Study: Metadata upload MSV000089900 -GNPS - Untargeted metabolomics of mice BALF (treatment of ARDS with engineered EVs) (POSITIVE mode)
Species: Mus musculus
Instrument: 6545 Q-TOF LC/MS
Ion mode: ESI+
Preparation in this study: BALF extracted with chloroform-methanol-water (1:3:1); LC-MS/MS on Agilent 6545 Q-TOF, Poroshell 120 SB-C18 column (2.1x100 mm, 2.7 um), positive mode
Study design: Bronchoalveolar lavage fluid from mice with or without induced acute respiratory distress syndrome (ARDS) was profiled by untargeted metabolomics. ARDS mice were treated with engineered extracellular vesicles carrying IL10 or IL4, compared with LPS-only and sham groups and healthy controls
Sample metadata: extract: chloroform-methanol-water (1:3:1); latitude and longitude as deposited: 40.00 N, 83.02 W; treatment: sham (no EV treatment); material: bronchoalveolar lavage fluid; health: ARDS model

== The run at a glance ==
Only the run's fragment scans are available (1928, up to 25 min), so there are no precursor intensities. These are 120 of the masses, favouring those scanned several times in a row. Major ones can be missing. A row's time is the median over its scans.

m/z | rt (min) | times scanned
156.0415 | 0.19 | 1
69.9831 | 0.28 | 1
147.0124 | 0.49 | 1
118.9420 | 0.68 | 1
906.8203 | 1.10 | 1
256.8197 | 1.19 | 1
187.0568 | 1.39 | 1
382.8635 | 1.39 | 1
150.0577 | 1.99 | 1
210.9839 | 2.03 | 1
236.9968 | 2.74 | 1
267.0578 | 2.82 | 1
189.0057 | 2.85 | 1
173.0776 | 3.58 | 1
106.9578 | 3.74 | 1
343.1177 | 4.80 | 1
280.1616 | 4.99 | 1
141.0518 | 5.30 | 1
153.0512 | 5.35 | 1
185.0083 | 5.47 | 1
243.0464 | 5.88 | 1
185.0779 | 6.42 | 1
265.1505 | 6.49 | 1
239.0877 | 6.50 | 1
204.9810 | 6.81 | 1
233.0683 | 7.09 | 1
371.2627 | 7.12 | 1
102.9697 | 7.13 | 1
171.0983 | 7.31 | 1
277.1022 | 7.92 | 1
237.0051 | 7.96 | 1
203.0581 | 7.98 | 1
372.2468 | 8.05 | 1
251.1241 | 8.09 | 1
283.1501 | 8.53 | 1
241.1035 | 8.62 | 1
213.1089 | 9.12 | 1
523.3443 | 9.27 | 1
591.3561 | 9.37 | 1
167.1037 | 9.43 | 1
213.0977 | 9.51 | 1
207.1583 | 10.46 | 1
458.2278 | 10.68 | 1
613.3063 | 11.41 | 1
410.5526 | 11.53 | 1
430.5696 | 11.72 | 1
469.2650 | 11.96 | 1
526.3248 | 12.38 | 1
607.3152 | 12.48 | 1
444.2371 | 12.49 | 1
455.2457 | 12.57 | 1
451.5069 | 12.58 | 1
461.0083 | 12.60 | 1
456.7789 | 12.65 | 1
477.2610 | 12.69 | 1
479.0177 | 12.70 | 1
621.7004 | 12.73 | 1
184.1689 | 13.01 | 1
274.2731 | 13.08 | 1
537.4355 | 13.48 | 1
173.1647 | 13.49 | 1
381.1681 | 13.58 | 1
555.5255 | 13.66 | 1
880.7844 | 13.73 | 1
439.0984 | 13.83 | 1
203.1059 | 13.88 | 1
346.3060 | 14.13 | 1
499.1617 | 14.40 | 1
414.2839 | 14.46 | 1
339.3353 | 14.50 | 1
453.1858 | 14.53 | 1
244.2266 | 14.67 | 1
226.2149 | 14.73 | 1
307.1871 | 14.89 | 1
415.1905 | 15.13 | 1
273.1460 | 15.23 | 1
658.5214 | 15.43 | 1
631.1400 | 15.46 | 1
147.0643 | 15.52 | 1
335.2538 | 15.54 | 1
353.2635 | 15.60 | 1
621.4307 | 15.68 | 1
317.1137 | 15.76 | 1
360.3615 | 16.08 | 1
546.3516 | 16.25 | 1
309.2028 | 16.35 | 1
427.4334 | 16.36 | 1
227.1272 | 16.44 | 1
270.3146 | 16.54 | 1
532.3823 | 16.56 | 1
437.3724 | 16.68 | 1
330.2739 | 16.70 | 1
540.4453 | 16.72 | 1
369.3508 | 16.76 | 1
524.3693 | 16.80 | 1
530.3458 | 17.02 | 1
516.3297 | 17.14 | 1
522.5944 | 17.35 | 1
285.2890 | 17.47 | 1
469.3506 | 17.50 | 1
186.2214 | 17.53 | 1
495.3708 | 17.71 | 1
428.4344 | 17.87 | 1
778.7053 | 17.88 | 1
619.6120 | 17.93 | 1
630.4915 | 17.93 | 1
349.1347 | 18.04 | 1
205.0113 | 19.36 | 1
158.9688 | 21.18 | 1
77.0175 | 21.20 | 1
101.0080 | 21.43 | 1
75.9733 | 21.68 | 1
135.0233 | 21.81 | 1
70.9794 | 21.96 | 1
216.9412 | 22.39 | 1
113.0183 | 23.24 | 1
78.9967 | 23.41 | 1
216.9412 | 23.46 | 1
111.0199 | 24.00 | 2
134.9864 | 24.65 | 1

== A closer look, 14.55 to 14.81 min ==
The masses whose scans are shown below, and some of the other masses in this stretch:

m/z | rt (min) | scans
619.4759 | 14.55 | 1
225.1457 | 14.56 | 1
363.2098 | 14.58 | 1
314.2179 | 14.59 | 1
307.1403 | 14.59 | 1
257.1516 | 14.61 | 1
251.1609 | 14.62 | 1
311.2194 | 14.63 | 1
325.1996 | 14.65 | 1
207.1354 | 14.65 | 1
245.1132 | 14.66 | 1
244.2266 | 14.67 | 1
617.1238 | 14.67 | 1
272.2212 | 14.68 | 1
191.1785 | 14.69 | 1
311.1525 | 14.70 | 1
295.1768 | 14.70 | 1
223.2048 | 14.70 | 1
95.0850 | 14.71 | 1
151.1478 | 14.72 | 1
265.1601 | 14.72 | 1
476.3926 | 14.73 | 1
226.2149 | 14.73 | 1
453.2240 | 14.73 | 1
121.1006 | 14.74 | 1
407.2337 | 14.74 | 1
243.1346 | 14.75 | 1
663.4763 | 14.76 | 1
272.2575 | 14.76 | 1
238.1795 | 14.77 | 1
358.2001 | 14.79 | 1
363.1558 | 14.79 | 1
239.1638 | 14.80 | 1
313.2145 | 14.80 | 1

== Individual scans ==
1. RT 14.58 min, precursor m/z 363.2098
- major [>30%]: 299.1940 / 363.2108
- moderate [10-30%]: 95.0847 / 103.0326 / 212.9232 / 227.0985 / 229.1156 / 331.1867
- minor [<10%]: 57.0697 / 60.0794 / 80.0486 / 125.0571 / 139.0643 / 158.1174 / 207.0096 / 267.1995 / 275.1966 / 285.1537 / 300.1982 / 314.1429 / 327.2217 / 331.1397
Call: Neutral losses: CH2O2 + H2O to 299.1940. No formula scored well. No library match.

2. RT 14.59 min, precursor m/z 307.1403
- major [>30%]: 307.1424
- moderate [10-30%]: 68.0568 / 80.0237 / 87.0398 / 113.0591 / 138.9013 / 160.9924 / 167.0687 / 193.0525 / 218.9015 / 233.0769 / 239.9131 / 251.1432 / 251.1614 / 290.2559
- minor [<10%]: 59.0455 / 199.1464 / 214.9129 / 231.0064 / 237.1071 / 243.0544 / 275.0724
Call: The ion is C17H20N2NaO2+. This ion alone may not settle the call.

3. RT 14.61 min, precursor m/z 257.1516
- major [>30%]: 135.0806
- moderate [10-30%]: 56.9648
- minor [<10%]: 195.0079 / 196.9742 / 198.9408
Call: Tentatively Xylenol, Cc1cc(Cc2cc(C)c(O)c(C)c2)cc(C)c1O (C17H20O2, [M+H]+). Confidence 0.61.
Fragment ions:
135.0806 = C9H11O+

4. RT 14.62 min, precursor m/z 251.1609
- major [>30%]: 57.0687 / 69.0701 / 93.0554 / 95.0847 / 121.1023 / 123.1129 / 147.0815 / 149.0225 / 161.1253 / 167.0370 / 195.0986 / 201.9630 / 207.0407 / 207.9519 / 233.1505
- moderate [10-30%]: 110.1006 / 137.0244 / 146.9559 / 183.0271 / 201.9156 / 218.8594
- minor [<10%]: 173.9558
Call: C13H24NaO3+; most likely C13H24O3 as [M+Na]+. No structure assigned.

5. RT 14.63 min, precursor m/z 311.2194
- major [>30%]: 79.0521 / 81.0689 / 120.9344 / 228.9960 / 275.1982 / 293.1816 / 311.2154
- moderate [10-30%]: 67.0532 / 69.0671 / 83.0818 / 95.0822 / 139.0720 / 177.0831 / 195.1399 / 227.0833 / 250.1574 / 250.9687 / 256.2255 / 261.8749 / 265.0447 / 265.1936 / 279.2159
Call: Neutral losses: 2 H2O to 275.1982. No formula scored well. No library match.

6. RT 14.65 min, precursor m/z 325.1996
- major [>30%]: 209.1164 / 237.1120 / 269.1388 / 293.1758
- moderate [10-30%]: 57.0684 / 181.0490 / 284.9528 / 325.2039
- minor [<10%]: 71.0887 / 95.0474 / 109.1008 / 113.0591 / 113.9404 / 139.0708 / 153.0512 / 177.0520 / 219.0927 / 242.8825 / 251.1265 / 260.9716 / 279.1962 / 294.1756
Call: Best ion formula, uncertain: C18H29O5+. This scan alone may not settle the call. Confidence 0.78.
Fragment ions:
109.1008 = C8H13+
113.0591 = C6H9O2+
181.0490 = C9H9O4+
209.1164 = C12H17O3+
237.1120 = C13H17O4+
251.1265 = C14H19O4+

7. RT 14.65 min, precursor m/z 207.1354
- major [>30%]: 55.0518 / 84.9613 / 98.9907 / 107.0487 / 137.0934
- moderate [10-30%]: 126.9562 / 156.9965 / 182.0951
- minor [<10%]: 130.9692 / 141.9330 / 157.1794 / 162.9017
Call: The ion is C11H20NaO2+. This ion alone may not settle the call. Some main peaks are unassigned, so the spectrum may be mixed.

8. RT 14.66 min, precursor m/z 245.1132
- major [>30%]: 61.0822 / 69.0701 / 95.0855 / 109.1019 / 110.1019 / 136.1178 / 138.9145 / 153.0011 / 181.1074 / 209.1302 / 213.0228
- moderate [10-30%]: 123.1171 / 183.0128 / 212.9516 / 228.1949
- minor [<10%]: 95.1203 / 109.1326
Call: No formula scored well. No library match.

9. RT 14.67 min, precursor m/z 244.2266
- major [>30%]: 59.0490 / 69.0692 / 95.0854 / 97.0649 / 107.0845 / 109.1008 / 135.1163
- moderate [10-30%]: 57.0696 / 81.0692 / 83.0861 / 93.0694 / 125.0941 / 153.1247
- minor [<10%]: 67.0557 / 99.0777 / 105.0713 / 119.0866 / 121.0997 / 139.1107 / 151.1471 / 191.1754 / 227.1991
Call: C14H30NO2+; most likely C14H26O2 as [M+NH4]+. No structure assigned. Confidence 0.79.
Fragment ions:
57.0696 = C4H9+
59.0490 = C3H7O+
69.0692 = C5H9+
81.0692 = C6H9+
83.0861 = C6H11+
93.0694 = C7H9+
95.0854 = C7H11+
97.0649 = C6H9O+
107.0845 = C8H11+
109.1008 = C8H13+
121.0997 = C9H13+
151.1471 = C11H19+
227.1991 = C14H27O2+

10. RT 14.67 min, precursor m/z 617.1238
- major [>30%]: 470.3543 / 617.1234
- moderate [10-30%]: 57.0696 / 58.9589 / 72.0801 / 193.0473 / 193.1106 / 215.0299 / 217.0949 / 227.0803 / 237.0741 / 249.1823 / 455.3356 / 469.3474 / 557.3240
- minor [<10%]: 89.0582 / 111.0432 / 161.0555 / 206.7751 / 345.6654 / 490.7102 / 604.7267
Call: Best ion formula, uncertain: C30H26NaO13+. This scan alone may not settle the call.

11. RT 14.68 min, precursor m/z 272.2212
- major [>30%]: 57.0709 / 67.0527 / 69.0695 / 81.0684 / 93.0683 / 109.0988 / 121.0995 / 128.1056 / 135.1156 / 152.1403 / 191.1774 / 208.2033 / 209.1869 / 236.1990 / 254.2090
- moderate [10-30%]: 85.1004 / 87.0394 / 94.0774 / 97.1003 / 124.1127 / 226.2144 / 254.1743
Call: The ion is C15H30NO3+. This scan alone may not settle the call.

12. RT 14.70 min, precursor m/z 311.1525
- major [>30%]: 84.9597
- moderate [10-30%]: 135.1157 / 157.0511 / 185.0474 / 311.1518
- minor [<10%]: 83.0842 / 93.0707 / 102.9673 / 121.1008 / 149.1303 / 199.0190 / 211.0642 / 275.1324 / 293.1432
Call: No formula scored well. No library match.

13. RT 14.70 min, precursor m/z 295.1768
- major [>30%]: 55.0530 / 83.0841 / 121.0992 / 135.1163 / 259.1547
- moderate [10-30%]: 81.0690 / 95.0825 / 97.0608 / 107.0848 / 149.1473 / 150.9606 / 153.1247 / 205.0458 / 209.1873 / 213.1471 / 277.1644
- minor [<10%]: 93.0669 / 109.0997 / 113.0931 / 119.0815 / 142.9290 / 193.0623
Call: Neutral losses: 2 H2O to 259.1547. No formula scored well. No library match.

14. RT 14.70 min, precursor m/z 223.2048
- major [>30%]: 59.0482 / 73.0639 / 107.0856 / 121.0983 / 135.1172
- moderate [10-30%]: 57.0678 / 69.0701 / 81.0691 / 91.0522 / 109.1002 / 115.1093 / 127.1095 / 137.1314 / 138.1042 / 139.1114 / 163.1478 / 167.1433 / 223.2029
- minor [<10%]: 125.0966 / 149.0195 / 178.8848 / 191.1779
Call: C15H27O+; most likely C15H26O as [M+H]+. No structure assigned. This scan alone may not settle the call. Confidence 0.77.
Fragment ions:
59.0482 = C3H7O+
69.0701 = C5H9+
73.0639 = C4H9O+
81.0691 = C6H9+
107.0856 = C8H11+
109.1002 = C8H13+
135.1172 = C10H15+
137.1314 = C10H17+
139.1114 = C9H15O+
163.1478 = C12H19+
191.1779 = C14H23+
223.2029 = C15H27O+ (precursor)

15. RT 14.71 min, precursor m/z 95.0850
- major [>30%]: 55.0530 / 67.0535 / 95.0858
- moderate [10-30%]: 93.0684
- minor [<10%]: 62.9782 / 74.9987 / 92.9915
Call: The ion is C7H11+. Confidence 1.00.
Fragment ions:
55.0530 = C4H7+
67.0535 = C5H7+
95.0858 = C7H11+ (precursor)

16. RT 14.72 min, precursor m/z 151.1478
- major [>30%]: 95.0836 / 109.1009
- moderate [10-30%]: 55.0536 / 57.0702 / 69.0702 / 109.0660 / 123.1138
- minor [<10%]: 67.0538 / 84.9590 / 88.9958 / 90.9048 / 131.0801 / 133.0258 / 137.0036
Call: C11H19+; most likely C11H20O as [M+H-H2O]+. No structure assigned. This scan alone may not settle the call. Confidence 0.70.
Fragment ions:
55.0536 = C4H7+
57.0702 = C4H9+
67.0538 = C5H7+
69.0702 = C5H9+
109.1009 = C8H13+

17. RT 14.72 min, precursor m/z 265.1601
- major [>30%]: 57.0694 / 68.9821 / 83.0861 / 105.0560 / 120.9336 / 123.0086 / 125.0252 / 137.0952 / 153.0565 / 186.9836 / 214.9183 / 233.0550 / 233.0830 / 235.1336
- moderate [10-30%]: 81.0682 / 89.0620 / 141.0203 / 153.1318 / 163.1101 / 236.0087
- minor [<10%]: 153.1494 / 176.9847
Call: No formula scored well. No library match.

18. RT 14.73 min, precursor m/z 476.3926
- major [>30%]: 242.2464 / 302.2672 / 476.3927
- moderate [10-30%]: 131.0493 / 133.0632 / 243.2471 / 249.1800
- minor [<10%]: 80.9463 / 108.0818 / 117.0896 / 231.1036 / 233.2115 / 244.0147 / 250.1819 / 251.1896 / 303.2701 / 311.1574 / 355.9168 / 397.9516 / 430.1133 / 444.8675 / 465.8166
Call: Formula candidates: C26H54NO6+, score 0.52. If C26H54NO6+: assigned ions: 302.2672 C17H36NO3+, 242.2464 C15H32NO+, 133.0632 C9H9O+, 131.0493 C9H7O+, 117.0896 C6H13O2+. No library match.

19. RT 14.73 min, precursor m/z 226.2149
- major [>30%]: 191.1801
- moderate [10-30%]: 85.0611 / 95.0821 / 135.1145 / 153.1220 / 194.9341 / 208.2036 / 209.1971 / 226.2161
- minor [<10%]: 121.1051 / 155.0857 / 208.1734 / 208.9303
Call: Best ion formula, uncertain: C14H28NO+.

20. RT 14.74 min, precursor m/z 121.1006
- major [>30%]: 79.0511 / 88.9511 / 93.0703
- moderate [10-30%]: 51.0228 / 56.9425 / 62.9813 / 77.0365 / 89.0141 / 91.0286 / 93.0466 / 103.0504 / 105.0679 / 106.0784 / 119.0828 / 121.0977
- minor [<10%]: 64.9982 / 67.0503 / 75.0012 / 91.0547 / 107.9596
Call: The ion is C9H13+. Some main peaks are unassigned, so the spectrum may be mixed.

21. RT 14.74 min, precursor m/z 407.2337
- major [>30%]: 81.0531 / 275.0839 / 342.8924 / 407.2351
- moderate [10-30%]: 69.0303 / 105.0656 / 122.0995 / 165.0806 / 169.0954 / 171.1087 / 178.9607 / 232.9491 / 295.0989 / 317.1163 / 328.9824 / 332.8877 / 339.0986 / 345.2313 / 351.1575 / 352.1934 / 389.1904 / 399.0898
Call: No formula scored well. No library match.

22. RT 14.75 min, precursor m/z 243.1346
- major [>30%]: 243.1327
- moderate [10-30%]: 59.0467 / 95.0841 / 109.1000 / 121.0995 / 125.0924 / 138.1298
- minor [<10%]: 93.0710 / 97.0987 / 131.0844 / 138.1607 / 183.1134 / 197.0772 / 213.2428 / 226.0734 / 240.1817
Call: The ion is C14H20NaO2+. This ion alone may not settle the call.

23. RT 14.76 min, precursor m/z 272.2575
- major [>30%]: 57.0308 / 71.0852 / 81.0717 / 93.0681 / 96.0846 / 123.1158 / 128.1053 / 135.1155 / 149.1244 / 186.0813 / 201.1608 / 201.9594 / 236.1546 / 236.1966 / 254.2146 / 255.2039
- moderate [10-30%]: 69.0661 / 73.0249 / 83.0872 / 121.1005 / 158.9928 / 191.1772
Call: The ion is C16H34NO2+. Some main peaks are unassigned, so the spectrum may be mixed.

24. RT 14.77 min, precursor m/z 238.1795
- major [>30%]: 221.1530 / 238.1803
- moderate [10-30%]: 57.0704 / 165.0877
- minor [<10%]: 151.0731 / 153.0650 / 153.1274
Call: The ion is C14H24NO2+. Confidence 0.99.
Fragment ions:
57.0704 = C4H9+
153.1274 = C10H17O+
221.1530 = C14H21O2+
238.1803 = C14H24NO2+ (precursor)

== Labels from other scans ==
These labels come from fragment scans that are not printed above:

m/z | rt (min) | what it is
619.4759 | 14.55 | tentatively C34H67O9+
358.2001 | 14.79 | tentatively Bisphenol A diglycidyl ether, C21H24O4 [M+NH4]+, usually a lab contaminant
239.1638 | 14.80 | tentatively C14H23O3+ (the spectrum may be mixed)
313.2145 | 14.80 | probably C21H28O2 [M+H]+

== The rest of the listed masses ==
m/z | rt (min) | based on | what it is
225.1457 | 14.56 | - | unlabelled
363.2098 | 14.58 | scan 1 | unlabelled
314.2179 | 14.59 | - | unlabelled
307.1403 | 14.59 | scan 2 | probably C17H20N2NaO2+
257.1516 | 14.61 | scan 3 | tentatively Xylenol, C17H20O2 [M+H]+, usually a lab contaminant
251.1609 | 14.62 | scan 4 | probably C13H24O3 [M+Na]+
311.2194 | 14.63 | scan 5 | unlabelled
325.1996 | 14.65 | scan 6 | tentatively C18H29O5+
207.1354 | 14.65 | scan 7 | probably C11H20NaO2+ (the spectrum may be mixed)
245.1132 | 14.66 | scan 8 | unlabelled
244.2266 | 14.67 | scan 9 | probably C14H26O2 [M+NH4]+
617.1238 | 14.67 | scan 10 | tentatively C30H26NaO13+
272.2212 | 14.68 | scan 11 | probably C15H30NO3+
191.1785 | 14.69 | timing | probably [M+H-2H2O]+ of the molecule that gives 244.2266 (C14H26O2)
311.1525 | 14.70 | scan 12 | unlabelled
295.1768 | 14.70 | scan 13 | unlabelled
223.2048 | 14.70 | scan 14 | probably C15H26O [M+H]+
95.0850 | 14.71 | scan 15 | C7H11+
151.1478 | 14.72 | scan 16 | probably C11H20O [M+H-H2O]+
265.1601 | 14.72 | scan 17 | unlabelled
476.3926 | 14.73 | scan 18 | unlabelled
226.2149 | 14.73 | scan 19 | tentatively C14H28NO+
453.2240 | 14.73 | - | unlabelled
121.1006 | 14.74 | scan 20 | probably C9H13+ (the spectrum may be mixed)
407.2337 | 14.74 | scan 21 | unlabelled
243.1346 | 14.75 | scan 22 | probably C14H20NaO2+
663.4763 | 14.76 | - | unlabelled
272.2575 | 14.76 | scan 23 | probably C16H34NO2+ (the spectrum may be mixed)
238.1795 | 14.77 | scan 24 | C14H24NO2+
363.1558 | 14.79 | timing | probably [M+Na]+ of the molecule that gives 358.2001 (tentatively Bisphenol A diglycidyl ether), usually a lab contaminant

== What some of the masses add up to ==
- At 14.67 min, 2 masses probably come from one molecule, C14H26O2: 244.2266 [M+NH4]+ and 191.1785 [M+H-2H2O]+.
- At 14.79 min, 2 masses probably come from one molecule, tentatively Bisphenol A diglycidyl ether (C21H24O4), usually a lab contaminant: 358.2001 [M+NH4]+ and 363.1558 [M+Na]+.